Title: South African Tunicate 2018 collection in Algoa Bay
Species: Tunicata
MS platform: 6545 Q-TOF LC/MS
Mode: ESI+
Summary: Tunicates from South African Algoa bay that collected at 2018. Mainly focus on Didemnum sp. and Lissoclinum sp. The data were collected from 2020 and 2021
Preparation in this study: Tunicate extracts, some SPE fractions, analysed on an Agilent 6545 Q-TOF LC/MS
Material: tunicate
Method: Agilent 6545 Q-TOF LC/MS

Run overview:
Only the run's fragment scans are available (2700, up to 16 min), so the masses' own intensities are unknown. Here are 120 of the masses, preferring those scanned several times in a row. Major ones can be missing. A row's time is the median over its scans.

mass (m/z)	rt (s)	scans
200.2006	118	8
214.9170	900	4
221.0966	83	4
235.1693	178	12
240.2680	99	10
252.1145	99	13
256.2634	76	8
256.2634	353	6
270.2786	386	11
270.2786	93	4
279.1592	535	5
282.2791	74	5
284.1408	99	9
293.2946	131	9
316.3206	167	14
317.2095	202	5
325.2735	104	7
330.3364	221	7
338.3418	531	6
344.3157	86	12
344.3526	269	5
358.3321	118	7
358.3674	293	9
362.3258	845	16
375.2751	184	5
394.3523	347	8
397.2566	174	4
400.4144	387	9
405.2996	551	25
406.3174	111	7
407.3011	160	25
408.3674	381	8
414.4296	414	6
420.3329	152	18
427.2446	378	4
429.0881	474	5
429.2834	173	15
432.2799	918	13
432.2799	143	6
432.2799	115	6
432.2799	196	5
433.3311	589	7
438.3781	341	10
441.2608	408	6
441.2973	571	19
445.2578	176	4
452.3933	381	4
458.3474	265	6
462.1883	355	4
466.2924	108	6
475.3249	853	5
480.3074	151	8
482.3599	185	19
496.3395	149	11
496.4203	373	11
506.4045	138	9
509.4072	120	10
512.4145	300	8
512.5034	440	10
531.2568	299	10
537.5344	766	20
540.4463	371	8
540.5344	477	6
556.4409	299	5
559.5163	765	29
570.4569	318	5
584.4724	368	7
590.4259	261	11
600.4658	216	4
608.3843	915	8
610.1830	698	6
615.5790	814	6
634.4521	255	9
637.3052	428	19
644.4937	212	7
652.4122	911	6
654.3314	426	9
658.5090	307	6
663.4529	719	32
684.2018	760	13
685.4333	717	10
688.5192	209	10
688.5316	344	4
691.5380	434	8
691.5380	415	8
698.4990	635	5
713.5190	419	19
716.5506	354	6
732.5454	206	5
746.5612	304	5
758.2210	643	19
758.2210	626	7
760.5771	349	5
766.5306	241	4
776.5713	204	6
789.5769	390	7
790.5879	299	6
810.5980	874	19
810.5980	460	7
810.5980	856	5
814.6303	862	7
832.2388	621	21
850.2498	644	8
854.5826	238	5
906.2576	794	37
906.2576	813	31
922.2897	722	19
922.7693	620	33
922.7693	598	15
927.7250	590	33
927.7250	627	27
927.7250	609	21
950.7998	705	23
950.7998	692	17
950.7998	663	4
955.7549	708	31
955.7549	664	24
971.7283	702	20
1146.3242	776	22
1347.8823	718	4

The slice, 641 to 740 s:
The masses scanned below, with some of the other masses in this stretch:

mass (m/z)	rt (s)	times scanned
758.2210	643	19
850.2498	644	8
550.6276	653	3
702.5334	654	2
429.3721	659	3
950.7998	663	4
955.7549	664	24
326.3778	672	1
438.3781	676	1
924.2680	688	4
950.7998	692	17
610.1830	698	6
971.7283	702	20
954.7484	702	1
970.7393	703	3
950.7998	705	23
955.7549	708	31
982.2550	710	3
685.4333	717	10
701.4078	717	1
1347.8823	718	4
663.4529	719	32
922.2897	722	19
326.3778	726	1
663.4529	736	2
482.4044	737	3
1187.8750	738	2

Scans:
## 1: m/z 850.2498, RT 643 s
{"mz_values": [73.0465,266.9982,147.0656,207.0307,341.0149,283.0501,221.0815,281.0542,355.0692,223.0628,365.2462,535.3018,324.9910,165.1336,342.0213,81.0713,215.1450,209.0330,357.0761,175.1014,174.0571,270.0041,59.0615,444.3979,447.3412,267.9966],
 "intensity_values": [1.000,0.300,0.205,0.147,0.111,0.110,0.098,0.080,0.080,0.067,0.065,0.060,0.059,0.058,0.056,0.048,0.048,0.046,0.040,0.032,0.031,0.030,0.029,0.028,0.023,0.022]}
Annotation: Reads as siloxane background ion. (p = 0.95)

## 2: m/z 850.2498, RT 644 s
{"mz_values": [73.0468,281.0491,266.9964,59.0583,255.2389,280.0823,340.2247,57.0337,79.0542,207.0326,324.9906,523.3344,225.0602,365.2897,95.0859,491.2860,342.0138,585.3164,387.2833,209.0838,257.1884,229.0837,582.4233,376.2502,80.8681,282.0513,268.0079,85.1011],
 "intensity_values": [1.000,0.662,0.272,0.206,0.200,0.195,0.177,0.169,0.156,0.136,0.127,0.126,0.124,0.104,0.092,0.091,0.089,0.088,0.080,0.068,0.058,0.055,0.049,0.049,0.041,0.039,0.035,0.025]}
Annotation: Reads as siloxane background ion. A better scan would help confirm this. (p = 0.93)

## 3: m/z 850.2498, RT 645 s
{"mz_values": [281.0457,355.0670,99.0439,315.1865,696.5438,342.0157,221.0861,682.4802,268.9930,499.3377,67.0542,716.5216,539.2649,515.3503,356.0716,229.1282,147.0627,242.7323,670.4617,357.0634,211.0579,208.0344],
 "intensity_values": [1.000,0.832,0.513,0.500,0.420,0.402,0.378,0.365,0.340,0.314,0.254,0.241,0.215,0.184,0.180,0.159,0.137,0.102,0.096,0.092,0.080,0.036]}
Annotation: Reads as siloxane background ion. A better scan would help confirm this. (p = 0.93)

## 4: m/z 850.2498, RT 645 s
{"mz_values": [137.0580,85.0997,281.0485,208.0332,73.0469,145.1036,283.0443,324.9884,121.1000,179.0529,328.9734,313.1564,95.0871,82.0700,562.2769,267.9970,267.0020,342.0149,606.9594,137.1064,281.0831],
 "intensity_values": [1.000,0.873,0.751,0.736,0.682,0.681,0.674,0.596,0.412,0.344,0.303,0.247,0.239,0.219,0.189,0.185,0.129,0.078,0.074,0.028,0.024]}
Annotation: Reads as siloxane background ion. A better scan would help confirm this. (p = 0.93)

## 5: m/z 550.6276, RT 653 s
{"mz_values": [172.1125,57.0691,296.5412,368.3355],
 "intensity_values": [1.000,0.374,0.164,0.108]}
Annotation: Tentative composition C38H80N+.

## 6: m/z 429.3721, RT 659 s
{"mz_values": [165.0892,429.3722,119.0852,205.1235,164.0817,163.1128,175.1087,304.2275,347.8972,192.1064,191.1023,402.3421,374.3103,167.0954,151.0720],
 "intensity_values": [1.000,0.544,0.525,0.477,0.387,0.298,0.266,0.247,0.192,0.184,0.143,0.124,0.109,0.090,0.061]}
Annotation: The ion is C29H49O2+.

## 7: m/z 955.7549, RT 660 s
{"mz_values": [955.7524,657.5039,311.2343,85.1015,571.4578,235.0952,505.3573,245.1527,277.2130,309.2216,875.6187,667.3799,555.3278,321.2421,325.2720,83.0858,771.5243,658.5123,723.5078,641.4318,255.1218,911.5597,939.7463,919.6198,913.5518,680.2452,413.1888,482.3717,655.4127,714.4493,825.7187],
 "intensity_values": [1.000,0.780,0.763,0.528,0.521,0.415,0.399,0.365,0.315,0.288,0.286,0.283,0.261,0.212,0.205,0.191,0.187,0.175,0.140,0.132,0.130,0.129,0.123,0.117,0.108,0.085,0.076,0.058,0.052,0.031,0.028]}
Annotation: Tentative composition C57H104NaO9+.
Peaks: 83.0858 C6H11+ | 85.1015 C6H13+ | 245.1527 C16H21O2+ | 255.1218 C13H19O5+ | 277.2130 C16H30NaO2+ | 309.2216 C22H29O+ | 311.2343 C20H32NaO+ | 321.2421 C20H33O3+ | 571.4578 C33H63O7+ | 657.5039 C39H70NaO6+ | 658.5123 C39H71NaO6+• | 955.7524 C57H104NaO9+ (precursor)

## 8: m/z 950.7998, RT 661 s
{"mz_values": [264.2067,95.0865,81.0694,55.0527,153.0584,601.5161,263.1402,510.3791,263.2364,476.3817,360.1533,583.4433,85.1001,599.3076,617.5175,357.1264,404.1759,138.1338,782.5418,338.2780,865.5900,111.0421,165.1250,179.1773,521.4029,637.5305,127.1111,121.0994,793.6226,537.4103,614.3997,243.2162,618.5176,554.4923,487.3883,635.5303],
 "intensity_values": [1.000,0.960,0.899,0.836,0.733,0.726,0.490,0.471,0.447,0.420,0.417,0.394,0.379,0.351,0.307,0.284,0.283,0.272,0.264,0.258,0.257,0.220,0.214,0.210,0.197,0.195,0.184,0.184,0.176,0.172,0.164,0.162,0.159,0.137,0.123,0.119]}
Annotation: Tentative composition C57H108NO9+.

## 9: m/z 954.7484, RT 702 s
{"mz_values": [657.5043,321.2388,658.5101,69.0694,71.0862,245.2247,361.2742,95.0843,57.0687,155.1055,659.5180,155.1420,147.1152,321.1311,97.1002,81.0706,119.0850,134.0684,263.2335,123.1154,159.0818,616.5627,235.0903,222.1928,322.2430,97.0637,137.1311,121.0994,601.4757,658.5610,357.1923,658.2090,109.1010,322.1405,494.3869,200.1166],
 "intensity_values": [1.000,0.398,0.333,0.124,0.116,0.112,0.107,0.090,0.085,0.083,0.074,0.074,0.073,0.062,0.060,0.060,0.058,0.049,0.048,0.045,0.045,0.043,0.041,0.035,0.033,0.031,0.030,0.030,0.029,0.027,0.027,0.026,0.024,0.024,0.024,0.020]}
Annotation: Fragments with one fitting formula: 119.0850 C9H11+, 81.0706 C6H9+, 71.0862 C5H11+, 69.0694 C5H9+. No confident formula. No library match.

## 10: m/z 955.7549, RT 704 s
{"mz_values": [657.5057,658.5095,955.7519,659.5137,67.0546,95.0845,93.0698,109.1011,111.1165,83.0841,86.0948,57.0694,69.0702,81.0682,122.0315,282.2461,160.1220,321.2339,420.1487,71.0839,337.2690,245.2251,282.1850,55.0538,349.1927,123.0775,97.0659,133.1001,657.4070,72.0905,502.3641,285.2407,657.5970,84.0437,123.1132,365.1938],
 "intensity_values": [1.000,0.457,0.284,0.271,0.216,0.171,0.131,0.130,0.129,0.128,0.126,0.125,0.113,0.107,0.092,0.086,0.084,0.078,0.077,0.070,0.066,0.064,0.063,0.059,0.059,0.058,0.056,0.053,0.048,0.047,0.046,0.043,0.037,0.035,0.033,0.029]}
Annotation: Fragments with one fitting formula: 111.1165 C8H15+, 109.1011 C8H13+, 93.0698 C7H9+, 69.0702 C5H9+, 67.0546 C5H7+, 57.0694 C4H9+, 55.0538 C4H7+. No confident formula. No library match.

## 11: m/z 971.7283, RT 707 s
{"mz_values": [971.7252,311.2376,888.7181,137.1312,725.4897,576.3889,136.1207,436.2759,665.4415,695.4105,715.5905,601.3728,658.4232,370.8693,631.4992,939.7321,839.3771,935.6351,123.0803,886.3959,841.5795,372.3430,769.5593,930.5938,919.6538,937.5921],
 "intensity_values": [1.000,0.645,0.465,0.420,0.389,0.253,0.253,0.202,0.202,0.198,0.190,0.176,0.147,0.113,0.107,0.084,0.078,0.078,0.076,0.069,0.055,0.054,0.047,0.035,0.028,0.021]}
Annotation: Tentative composition C57H104KO9+. Another ion of the same compound would help confirm this.

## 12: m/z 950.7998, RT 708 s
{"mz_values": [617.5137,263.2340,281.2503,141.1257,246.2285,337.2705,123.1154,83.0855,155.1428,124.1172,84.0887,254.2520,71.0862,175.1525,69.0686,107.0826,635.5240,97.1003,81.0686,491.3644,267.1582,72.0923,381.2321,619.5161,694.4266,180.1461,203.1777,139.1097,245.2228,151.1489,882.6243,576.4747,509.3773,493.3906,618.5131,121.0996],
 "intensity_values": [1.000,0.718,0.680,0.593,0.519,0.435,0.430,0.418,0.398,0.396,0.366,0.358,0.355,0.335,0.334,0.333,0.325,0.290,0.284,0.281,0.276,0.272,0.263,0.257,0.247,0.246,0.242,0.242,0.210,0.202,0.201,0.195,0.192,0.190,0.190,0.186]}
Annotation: Tentative composition C57H108NO9+.

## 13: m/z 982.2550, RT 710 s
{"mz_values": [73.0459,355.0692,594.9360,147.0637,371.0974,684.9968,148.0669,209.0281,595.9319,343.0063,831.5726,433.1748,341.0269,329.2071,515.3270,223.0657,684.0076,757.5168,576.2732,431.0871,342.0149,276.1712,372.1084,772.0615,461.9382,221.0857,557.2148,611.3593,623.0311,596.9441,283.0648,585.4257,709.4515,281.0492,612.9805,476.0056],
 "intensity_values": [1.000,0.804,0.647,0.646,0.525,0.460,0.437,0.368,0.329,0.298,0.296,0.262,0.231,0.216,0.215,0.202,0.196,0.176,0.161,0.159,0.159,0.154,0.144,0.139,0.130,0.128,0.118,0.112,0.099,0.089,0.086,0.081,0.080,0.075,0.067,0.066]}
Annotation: Reads as siloxane background ion. A better scan would help confirm this. (p = 0.93)

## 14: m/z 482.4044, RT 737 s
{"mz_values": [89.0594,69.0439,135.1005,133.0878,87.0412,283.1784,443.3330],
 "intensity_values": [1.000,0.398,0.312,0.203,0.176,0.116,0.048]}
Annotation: The ion is C25H56NO7+. (p = 0.96). Class: Organooxygen compounds. A better scan would help confirm this.
Peaks: 135.1005 C6H15O3+

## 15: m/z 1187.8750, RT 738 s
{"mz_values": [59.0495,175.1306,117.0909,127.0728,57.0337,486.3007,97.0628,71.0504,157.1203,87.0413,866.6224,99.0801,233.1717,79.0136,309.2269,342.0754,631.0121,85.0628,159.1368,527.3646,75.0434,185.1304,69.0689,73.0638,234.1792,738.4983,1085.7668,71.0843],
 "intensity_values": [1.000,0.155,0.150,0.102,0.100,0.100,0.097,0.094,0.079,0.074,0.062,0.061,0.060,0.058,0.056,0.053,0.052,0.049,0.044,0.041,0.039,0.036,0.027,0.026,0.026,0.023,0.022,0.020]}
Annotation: Fragments with one fitting formula: 59.0495 C3H7O+, 57.0337 C3H5O+. No confident formula. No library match.

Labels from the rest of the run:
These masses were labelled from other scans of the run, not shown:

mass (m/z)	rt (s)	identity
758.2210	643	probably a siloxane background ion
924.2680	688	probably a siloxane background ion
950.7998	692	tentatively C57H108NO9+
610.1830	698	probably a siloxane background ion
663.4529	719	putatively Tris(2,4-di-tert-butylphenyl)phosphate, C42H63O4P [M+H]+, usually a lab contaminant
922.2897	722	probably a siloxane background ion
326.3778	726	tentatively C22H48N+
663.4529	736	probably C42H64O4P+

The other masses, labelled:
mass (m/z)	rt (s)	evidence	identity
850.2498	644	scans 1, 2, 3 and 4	probably a siloxane background ion
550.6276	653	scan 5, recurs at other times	tentatively C38H80N+ (perhaps background, or a peak's tail)
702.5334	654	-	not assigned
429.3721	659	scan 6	probably C29H49O2+
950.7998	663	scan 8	tentatively C57H108NO9+
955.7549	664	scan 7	tentatively C57H104NaO9+
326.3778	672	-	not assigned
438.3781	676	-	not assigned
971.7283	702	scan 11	tentatively C57H104KO9+
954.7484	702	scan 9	not assigned
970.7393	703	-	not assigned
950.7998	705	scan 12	tentatively C57H108NO9+
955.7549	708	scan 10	not assigned
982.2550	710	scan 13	probably a siloxane background ion
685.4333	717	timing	probably [M+Na]+ of the molecule that gives 663.4529 (putatively Tris(2,4-di-tert-butylphenyl)phosphate), usually a lab contaminant
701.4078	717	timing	probably [M+K]+ of the molecule that gives 663.4529 (putatively Tris(2,4-di-tert-butylphenyl)phosphate), usually a lab contaminant
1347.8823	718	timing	probably [2M+Na]+ of the molecule that gives 663.4529 (putatively Tris(2,4-di-tert-butylphenyl)phosphate), usually a lab contaminant
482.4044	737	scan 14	probably C25H56NO7+
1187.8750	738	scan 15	not assigned

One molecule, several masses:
- At 719 s, 4 masses probably come from one molecule, putatively Tris(2,4-di-tert-butylphenyl)phosphate (C42H63O4P), usually a lab contaminant: 663.4529 [M+H]+, 685.4333 [M+Na]+, 701.4078 [M+K]+ and 1347.8823 [2M+Na]+.